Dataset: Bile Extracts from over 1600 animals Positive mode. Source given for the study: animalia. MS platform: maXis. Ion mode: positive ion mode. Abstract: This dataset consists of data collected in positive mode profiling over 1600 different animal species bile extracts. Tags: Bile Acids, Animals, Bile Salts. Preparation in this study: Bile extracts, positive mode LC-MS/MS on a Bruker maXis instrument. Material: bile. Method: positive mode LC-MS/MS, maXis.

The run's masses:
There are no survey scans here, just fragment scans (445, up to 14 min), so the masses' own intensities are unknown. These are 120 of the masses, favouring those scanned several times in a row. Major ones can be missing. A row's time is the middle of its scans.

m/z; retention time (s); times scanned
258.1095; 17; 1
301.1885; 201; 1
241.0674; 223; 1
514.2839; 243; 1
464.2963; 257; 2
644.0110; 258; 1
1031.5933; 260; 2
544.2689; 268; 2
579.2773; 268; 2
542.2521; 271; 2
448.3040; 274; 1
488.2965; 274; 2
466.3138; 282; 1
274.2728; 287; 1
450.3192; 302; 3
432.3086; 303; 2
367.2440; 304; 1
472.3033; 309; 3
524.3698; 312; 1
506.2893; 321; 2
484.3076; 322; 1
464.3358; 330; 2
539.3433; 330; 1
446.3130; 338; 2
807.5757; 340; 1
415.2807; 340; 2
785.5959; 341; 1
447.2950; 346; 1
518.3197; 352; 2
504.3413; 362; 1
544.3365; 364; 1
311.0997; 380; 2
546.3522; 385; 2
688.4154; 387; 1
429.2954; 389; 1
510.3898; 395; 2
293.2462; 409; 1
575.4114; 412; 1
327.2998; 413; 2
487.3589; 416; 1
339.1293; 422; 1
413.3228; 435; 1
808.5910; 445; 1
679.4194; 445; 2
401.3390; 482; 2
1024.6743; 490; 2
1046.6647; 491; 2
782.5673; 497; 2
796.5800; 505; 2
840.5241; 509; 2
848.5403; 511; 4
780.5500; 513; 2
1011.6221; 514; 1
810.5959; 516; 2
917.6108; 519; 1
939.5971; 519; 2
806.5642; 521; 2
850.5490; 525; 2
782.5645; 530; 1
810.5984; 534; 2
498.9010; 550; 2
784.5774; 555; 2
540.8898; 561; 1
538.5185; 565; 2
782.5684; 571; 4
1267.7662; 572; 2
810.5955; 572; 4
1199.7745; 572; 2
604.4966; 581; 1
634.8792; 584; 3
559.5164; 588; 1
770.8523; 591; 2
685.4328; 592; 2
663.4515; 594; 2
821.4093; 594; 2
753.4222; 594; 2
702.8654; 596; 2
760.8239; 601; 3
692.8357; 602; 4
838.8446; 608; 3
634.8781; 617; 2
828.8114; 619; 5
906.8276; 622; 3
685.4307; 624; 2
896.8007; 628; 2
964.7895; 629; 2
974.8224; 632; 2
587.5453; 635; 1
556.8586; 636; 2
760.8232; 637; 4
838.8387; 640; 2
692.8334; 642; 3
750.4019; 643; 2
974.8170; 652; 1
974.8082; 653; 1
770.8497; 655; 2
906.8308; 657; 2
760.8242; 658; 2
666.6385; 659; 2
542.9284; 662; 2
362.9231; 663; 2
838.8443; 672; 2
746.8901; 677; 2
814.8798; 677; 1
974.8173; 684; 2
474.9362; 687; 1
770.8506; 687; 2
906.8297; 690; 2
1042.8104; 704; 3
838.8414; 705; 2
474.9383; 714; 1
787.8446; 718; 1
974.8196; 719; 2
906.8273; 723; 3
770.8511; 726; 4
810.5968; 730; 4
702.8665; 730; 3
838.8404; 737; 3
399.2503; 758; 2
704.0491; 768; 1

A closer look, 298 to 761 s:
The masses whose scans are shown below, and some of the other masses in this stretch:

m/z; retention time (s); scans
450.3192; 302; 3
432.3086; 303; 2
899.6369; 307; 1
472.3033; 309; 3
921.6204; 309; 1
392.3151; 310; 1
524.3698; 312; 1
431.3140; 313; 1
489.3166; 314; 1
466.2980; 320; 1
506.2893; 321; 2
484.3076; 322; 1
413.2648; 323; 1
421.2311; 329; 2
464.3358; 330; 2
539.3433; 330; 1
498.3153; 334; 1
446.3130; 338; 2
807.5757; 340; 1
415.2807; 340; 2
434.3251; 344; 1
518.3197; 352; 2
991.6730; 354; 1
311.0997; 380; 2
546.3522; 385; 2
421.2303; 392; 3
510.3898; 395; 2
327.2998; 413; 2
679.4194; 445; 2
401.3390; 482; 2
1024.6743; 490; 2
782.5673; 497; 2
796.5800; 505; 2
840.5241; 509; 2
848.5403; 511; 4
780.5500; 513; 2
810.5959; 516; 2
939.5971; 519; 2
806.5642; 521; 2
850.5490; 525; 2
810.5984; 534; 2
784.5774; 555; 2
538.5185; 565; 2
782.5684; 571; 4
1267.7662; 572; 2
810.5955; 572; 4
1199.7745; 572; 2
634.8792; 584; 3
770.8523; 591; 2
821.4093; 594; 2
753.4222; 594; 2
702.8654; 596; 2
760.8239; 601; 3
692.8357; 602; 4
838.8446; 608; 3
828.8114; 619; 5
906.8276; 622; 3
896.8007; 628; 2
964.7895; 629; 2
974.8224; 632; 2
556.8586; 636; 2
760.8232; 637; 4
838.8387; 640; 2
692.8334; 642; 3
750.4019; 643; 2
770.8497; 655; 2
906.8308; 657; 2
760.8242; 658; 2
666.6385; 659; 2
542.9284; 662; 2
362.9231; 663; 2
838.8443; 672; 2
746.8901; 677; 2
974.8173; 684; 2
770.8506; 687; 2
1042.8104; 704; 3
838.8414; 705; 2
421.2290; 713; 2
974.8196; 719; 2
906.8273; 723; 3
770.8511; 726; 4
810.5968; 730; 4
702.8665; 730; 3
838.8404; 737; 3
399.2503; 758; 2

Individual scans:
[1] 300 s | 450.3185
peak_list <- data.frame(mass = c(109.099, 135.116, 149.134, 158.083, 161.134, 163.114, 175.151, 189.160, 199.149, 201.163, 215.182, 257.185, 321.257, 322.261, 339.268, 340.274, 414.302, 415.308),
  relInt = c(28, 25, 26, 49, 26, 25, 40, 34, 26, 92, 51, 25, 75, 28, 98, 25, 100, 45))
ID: Likely Glycoursodeoxycholic acid, CC(CCC(=O)NCC(=O)O)C1CCC2C3C(O)CC4CC(O)CCC4(C)C3CCC12C (C26H43NO5, [M+H]+).

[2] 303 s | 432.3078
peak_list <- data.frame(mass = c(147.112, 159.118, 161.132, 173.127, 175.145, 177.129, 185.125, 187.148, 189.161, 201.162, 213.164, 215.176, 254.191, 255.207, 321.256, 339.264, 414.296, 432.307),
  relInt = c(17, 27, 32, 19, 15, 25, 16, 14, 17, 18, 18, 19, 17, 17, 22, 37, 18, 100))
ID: Ion formula probably C26H42NO4+. A better scan would help confirm this.

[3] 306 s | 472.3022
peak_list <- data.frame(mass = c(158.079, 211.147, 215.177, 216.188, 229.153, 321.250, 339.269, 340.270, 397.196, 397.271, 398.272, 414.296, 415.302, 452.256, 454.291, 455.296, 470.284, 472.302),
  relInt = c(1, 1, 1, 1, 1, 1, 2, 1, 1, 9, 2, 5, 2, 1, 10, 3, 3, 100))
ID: Tentatively glycodeoxycholic acid, CC(CCC(=O)NCC(=O)O)C1CCC2C3CCC4CC(O)CCC4(C)C3CC(O)C12C (C26H43NO5, [M+Na]+). Confidence 0.60. Likely class: Steroids and steroid derivatives.
Annotated peaks:
472.302 precursor
454.291 C26H41NNaO4+ loss of H2O
397.271 C24H38NaO3+ loss of C2H5NO2
339.269 C24H35O+
211.147 C16H19+
Ranked candidates for C26H43NO5 [M+Na]+:
glycodeoxycholic acid, CC(CCC(=O)NCC(=O)O)C1CCC2C3CCC4CC(O)CCC4(C)C3CC(O)C12C (0.60)
CC(CCC(=O)NCC(=O)O)C1CCC2C3C(O)CC4CCCCC4(C)C3CC(O)C12C (in silico) (0.03)
other (0.37)

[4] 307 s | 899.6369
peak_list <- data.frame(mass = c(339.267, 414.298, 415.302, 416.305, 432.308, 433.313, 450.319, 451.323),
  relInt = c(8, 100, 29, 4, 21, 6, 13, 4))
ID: Appears at about the same time as scan 3, and the two masses fit one molecule, C26H43NO5, as [M+Na]+ there and [2M+H]+ here. So this ion is probably C52H87N2O10+.
Annotated peaks:
450.319 C26H44NO5+
432.308 C26H42NO4+
414.298 C26H40NO3+
339.267 C24H35O+

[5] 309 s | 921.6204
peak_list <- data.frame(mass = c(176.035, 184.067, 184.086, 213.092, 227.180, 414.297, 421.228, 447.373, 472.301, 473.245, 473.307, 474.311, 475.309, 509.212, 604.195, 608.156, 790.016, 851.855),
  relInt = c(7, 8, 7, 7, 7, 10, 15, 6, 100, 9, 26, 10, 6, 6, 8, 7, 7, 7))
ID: Appears at about the same time as scan 3, and together they fit one molecule, C26H43NO5, as [M+Na]+ there and [2M+Na]+ here. That would make the ion C52H86N2NaO10+.
Annotated peaks:
447.373 C31H47N2+
227.180 C17H23+
213.092 C14H13O2+

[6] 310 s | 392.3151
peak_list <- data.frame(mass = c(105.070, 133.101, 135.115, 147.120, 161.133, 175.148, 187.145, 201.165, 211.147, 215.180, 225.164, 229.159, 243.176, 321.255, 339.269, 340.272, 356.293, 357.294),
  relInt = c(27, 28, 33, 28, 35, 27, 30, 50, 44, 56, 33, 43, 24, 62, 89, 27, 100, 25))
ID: [M+H]+ of C24H41NO3; a weak lead is CC(CCC(N)=O)C1CCC2C3CCC4CC(O)CCC4(C)C3CC(O)C12C or something close to it.

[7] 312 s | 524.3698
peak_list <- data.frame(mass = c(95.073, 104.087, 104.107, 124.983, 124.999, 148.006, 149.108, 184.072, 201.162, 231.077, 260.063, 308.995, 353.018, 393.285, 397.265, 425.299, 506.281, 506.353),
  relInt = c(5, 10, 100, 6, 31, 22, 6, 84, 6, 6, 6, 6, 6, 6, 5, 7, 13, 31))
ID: lysophosphatidylcholine; LPC 18:0; C26H54NO7P; [M+H]+.
Annotated peaks:
425.299 C21H46O6P+ loss of C5H9NO
231.077 C10H16O4P+
201.162 C15H21+
184.072 C5H15NO4P+
124.999 C2H6O4P+
104.107 C5H14NO+

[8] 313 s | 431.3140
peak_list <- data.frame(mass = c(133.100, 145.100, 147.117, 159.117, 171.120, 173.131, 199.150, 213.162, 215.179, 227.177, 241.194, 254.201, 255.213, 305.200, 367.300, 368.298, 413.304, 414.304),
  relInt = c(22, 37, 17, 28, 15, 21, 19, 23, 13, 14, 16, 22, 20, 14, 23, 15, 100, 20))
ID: Ion formula C27H43O4+; adduct and structure open. Confidence 1.00. Likely class: Steroids and steroid derivatives.
Annotated peaks:
413.304 C27H41O3+ loss of H2O
367.300 C26H39O+ loss of CH2O2 + H2O
254.201 C19H26+•
241.194 C18H25+
215.179 C16H23+
213.162 C16H21+
173.131 C13H17+
159.117 C12H15+
147.117 C11H15+
145.100 C11H13+
133.100 C10H13+

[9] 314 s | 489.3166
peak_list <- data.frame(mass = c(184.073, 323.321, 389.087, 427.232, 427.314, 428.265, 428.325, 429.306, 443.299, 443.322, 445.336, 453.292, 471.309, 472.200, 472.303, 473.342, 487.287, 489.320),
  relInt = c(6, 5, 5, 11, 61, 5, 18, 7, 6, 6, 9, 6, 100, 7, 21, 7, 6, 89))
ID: Likely formula C27H46O6 ([M+Na]+, ion C27H46NaO6+). Confidence 0.86. Likely class: Steroids and steroid derivatives. A better scan would help confirm this.
Annotated peaks:
489.320 precursor
471.309 C27H44NaO5+ loss of H2O
428.325 C26H45NaO3+•
427.314 C26H44NaO3+ loss of CH2O3

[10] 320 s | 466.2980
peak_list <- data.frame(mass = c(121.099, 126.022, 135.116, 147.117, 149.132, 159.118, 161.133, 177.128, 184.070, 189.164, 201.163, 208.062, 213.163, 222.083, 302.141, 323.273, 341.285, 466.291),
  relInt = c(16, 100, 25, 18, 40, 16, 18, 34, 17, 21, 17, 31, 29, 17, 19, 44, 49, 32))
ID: Ion formula C26H44NO4S+; adduct and structure open. Confidence 1.00. Likely class: Steroids and steroid derivatives.
Annotated peaks:
302.141 C14H24NO4S+
213.163 C16H21+
208.062 C7H14NO4S+
201.163 C15H21+
189.164 C14H21+
149.132 C11H17+
147.117 C11H15+
135.116 C10H15+
126.022 C2H8NO3S+

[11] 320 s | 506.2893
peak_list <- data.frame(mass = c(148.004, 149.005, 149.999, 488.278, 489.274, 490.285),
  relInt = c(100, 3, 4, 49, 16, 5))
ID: Likely formula C26H45NO5S ([M+Na]+, ion C26H45NNaO5S+). Confidence 1.00. Likely class: Steroids and steroid derivatives.
Annotated peaks:
488.278 C26H43NNaO4S+ loss of H2O
148.004 C2H7NNaO3S+
Ranked candidates for C26H45NO5S [M+Na]+:
CC(CCC(=O)NCCS(=O)(=O)O)C1CCC2C3C(O)CC4CCCCC4(C)C3CCC12C (0.08)
CC(CCC(=O)NCCS(=O)(=O)O)C1CCC2C3CCC4CC(O)CCC4(C)C3CC(C)C12 (0.04)
other (0.88)

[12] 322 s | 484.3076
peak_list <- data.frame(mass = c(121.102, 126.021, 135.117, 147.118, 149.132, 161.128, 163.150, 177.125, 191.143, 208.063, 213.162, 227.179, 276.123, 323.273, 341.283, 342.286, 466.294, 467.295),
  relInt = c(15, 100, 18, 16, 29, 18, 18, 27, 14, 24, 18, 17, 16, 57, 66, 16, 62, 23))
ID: Appears at about the same time as scan 11, and together they fit one molecule, C26H45NO5S, as [M+Na]+ there and [M+H]+ here. Level 2: Taurolithocholic acid | C26H45NO5S | [M+H]+ | CC(CCC(=O)NCCS(=O)(=O)O)C1CCC2C3CCC4CC(O)CCC4(C)C3CCC12C. Class: Steroids and steroid derivatives.
Annotated peaks:
466.294 C26H44NO4S+ loss of H2O
341.283 C24H37O+
227.179 C17H23+
213.162 C16H21+
208.063 C7H14NO4S+ (*C(C)CCC(=O)NCCS(=O)(=O)O)
191.143 C13H19O+
149.132 C11H17+
135.117 C10H15+
126.021 C2H8NO3S+
121.102 C9H13+

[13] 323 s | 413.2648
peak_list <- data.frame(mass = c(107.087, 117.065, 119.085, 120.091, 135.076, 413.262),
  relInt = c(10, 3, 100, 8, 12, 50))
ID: Ion formula C24H38NaO4+; adduct and structure open. Confidence 0.93. Likely class: Steroids and steroid derivatives. A better scan would help confirm this.
Annotated peaks:
413.262 precursor
119.085 C9H11+
Ranked candidates for C24H38O4 [M+Na]+:
3a,7k-chenodeoxy-cholic-acid, CC(CCC(=O)O)C1CCC2C3C(=O)CC4CC(O)CCC4(C)C3CCC12C (0.08)
Apocholic acid, CC(CCC(=O)O)C1CCC2=C3CCC4CC(O)CCC4(C)C3CC(O)C21C (0.05)
12-Ketolithocholic acid, CC(CCC(=O)O)C1CCC2C3CCC4CC(O)CCC4(C)C3CC(=O)C12C (0.04)
other (0.83)

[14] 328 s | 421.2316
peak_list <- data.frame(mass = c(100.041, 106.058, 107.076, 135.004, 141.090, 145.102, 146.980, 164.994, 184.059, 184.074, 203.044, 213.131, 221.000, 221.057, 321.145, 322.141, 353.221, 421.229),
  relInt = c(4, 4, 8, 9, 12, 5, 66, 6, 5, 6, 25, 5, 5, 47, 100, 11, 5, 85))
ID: Ion formula C18H39NaO7P+; adduct and structure open. Confidence 1.00. Likely class: Organic phosphoric acids and derivatives.
Annotated peaks:
421.229 precursor
321.145 C12H27NaO6P+
203.044 C6H13NaO4P+
146.980 C2H5NaO4P+
141.090 C8H13O2+

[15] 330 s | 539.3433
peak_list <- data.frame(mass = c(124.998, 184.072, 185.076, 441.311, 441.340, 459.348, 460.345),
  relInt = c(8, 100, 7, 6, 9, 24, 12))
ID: Tentatively the lipid PC 17:1 (C25H48NO8P, [M+NH4]+). Confidence 0.65.
Annotated peaks:
441.340 C21H50N2O5P+ loss of C4H2O3
184.072 C5H15NO4P+
124.998 C4HN2O3+

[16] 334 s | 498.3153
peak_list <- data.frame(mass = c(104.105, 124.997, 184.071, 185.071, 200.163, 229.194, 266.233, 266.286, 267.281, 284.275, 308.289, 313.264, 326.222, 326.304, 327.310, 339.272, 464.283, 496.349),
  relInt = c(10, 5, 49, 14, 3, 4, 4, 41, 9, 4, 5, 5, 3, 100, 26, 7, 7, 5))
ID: Likely formula C23H48NO8P ([M+H]+, ion C23H49NO8P+). A better scan would help confirm this. Confidence 0.84.
Annotated peaks:
326.304 C20H40NO2+
104.105 C5H14NO+

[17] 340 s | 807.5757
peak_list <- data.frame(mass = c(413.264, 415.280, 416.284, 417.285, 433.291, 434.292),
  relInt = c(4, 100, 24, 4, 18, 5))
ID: Ion formula C48H80NaO8+; adduct and structure open. Confidence 1.00. Likely class: Steroids and steroid derivatives.

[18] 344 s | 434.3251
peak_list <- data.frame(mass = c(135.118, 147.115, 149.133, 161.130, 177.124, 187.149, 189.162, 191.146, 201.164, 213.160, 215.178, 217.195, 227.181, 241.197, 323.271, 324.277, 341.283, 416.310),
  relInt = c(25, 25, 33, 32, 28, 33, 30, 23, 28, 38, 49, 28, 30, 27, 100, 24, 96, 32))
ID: Tentatively Glycolithocholic acid, CC(CCC(=O)NCC(=O)O)C1CCC2C3CCC4CC(O)CCC4(C)C3CCC12C (C26H43NO4, [M+H]+). Confidence 0.60. Likely class: Steroids and steroid derivatives. A better scan would help confirm this.
Annotated peaks:
341.283 C24H37O+ loss of C2H7NO3
323.271 C24H35+
217.195 C16H25+
215.178 C16H23+
201.164 C15H21+
189.162 C14H21+
187.149 C14H19+
147.115 C11H15+
Ranked candidates for C26H43NO4 [M+H]+:
Glycolithocholic acid, CC(CCC(=O)NCC(=O)O)C1CCC2C3CCC4CC(O)CCC4(C)C3CCC12C (0.60)
CC(CCC(=O)O)C1CCC2C3CCC4CC(OC(=O)CN)CCC4(C)C3CCC12C (0.04)
other (0.36)

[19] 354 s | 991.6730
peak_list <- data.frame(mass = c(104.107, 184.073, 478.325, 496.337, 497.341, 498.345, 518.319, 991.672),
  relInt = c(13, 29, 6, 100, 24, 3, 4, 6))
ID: Ion formula C48H101N2O14P2+; adduct and structure open. Confidence 0.98. Likely class: Glycerophospholipids.
Annotated peaks:
991.672 precursor
496.337 C24H51NO7P+
184.073 C5H15NO4P+
104.107 C5H14NO+

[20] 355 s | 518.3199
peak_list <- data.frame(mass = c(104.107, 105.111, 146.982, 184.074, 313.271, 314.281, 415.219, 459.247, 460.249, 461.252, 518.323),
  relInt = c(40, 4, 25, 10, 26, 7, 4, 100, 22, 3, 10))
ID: [M+Na]+ of LPC 16:0, C24H50NO7P. Confidence 0.96.
Annotated peaks:
518.323 precursor
459.247 C21H41NaO7P+ loss of C3H9N
313.271 C19H37O3+
146.982 C2H5NaO4P+
104.107 C5H14NO+

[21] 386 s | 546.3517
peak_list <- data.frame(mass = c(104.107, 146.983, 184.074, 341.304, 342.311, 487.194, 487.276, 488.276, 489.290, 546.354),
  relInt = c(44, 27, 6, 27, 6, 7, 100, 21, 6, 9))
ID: Tentative: LPC 18:0 (C26H54NO7P, [M+Na]+). (lysophosphatidylcholine).
Annotated peaks:
546.354 precursor
487.276 C23H45NaO7P+ loss of C3H9N
341.304 C21H41O3+
146.983 C4H4O4P+
104.107 C5H14NO+

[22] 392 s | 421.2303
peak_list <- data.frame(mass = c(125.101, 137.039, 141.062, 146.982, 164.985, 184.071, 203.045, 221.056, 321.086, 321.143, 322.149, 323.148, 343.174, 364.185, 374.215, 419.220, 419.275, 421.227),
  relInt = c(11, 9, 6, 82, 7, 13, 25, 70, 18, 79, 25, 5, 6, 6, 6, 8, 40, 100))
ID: Formula C18H39O7P, ion [M+Na]+. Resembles Tri(butoxyethyl)phosphate (CCCCOCCOP(=O)(OCCOCCCC)OCCOCCCC) but not peak for peak; possibly an isomer. Class: Organic phosphoric acids and derivatives.
Annotated peaks:
421.227 precursor
321.143 C12H27NaO6P+
146.982 C2H5NaO4P+

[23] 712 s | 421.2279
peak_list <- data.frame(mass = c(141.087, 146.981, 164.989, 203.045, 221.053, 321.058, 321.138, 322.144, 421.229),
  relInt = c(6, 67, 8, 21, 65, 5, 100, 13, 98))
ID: Likely formula C18H39O7P ([M+Na]+, ion C18H39NaO7P+). Confidence 0.98. Likely class: Organic phosphoric acids and derivatives.
Annotated peaks:
421.229 precursor
221.053 C6H15NaO5P+
146.981 C2H5NaO4P+
141.087 C6H14NaO2+
Ranked candidates for C18H39O7P [M+Na]+:
Tri(butoxyethyl)phosphate, CCCCOCCOP(=O)(OCCOCCCC)OCCOCCCC (0.17)
other (0.83)

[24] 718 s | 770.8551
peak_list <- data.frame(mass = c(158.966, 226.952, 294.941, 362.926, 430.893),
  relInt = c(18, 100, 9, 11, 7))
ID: Reads as salt cluster ion. Confidence 0.90.

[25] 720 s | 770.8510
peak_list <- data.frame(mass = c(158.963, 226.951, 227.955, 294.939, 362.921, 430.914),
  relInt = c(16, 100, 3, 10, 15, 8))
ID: Reads as salt cluster ion. A better scan would help confirm this. Confidence 0.88.

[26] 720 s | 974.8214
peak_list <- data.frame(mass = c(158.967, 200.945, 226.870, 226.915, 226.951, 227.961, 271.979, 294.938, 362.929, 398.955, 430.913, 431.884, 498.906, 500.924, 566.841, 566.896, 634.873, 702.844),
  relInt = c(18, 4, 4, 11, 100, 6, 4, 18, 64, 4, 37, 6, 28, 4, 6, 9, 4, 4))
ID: Reads as salt cluster ion (C14H14O28Na15+). Confidence 0.65.

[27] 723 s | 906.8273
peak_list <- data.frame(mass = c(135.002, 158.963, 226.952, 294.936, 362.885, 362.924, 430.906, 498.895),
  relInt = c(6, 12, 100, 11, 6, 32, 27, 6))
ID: Reads as salt cluster ion. Confidence 0.90.

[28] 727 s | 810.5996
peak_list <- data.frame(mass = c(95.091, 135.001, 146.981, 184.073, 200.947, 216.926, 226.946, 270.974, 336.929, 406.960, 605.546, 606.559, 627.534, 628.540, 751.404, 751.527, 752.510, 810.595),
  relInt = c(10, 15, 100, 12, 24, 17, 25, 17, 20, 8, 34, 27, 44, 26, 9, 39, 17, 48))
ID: Ion formula C46H85NO8P+; adduct and structure open.

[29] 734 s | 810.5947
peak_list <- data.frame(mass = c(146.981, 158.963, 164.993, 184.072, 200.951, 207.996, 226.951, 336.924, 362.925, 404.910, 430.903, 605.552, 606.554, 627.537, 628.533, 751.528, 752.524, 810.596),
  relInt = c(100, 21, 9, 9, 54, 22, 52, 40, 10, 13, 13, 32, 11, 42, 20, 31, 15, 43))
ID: Ion formula C46H85NO8P+; adduct and structure open. A better scan would help confirm this.

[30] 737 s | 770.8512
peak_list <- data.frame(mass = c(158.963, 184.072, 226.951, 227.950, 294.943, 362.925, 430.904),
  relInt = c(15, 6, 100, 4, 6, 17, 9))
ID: Reads as salt cluster ion. A better scan would help confirm this. Confidence 0.88.

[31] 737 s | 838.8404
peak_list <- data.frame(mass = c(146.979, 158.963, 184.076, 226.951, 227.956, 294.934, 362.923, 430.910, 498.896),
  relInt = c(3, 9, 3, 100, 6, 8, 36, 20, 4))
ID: Reads as salt cluster ion. Confidence 0.89.

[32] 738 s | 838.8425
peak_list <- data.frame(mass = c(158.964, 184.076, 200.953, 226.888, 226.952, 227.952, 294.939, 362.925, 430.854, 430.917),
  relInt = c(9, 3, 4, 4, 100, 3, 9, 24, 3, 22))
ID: Reads as salt cluster ion. Confidence 0.89.

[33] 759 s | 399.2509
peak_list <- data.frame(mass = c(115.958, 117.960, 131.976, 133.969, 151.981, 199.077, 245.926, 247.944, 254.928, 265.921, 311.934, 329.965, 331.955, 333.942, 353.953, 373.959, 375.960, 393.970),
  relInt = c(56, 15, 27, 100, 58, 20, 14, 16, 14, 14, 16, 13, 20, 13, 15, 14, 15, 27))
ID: Ion formula probably C18H40O7P+. A better scan would help confirm this. Much of the strong signal is not assigned to this ion.

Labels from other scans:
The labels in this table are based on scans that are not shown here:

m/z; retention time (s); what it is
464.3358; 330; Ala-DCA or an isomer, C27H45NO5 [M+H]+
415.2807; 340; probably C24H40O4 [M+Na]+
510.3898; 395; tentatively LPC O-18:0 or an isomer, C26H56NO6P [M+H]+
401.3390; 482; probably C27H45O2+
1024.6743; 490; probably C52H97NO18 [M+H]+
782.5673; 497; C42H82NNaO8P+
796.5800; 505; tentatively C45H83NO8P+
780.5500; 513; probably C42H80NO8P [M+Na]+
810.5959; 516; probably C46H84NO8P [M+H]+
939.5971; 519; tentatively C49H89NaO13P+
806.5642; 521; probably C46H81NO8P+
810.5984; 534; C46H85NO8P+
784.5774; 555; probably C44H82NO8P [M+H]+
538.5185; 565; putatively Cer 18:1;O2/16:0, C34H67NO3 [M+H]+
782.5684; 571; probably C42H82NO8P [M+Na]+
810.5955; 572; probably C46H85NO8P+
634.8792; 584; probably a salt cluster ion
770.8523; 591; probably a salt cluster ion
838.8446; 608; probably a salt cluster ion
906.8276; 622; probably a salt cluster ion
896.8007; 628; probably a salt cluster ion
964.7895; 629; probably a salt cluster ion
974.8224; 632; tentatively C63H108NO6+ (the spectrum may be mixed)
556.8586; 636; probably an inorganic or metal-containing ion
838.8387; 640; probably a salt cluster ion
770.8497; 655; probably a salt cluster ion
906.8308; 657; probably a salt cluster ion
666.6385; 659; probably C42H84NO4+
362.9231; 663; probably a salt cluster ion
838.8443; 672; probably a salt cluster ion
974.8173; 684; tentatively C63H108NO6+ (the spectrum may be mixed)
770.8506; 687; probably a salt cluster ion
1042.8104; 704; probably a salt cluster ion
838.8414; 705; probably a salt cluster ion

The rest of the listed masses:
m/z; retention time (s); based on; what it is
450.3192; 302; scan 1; likely Glycoursodeoxycholic acid, C26H43NO5 [M+H]+
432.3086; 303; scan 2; tentatively C26H42NO4+
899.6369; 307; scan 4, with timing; probably [2M+H]+ of the molecule that gives 472.3033 (tentatively glycodeoxycholic acid)
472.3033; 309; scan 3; tentatively glycodeoxycholic acid, C26H43NO5 [M+Na]+
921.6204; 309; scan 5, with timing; probably [2M+Na]+ of the molecule that gives 472.3033 (tentatively glycodeoxycholic acid)
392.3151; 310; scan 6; tentatively CC(CCC(N)=O)C1CCC2C3CCC4CC(O)CCC4(C)C3CC(O)C12C or an isomer, C24H41NO3 [M+H]+
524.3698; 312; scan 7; LPC 18:0, C26H54NO7P [M+H]+
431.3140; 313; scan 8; C27H43O4+
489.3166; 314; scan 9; probably C27H46O6 [M+Na]+
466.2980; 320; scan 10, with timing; probably [M+H-H2O]+ of the molecule that gives 484.3076 (putatively Taurolithocholic acid)
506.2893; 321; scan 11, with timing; probably [M+Na]+ of the molecule that gives 484.3076 (putatively Taurolithocholic acid)
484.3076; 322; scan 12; putatively Taurolithocholic acid, C26H45NO5S [M+H]+
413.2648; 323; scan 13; probably C24H38NaO4+
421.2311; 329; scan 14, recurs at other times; C18H39NaO7P+ (perhaps background, or a peak's tail)
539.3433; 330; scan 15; tentatively PC 17:1, C25H48NO8P [M+NH4]+
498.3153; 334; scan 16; probably C23H48NO8P [M+H]+
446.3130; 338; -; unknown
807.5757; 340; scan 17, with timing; probably [2M+Na]+ of the molecule that gives 415.2807 (C24H40O4)
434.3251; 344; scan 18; tentatively Glycolithocholic acid, C26H43NO4 [M+H]+
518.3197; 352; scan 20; LPC 16:0, C24H50NO7P [M+Na]+
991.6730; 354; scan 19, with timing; probably [2M+H]+ of the molecule that gives 518.3197 (LPC 16:0)
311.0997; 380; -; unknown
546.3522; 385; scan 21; tentatively LPC 18:0 or an isomer, C26H54NO7P [M+Na]+
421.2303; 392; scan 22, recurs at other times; tentatively Tri(butoxyethyl)phosphate or an isomer, C18H39O7P [M+Na]+, usually a lab contaminant (perhaps background, or a peak's tail)
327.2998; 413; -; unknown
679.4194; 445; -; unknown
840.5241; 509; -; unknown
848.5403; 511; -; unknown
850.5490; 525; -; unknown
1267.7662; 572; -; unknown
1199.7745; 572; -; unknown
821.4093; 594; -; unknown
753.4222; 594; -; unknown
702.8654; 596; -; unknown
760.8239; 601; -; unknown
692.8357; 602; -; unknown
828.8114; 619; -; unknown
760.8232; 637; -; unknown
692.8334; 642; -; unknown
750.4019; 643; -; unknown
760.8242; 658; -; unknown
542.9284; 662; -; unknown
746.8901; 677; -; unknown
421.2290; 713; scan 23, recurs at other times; probably C18H39O7P [M+Na]+ (perhaps background, or a peak's tail)
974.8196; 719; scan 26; probably a salt cluster ion
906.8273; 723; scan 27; probably a salt cluster ion
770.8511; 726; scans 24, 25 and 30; probably a salt cluster ion
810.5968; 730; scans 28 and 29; probably C46H85NO8P+
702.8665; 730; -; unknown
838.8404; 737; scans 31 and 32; probably a salt cluster ion
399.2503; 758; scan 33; tentatively C18H40O7P+ (the spectrum may be mixed)

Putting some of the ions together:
- At 309 s, 3 masses probably come from one molecule, tentatively glycodeoxycholic acid (C26H43NO5): 472.3033 [M+Na]+, 899.6369 [2M+H]+ and 921.6204 [2M+Na]+.
- At 322 s, 3 masses probably come from one molecule, putatively Taurolithocholic acid (C26H45NO5S): 484.3076 [M+H]+, 506.2893 [M+Na]+ and 466.2980 [M+H-H2O]+.
- At 340 s, 2 masses probably come from one molecule, C24H40O4: 415.2807 [M+Na]+ and 807.5757 [2M+Na]+.
- At 352 s, 2 masses probably come from one molecule, LPC 16:0 (C24H50NO7P): 518.3197 [M+Na]+ and 991.6730 [2M+H]+.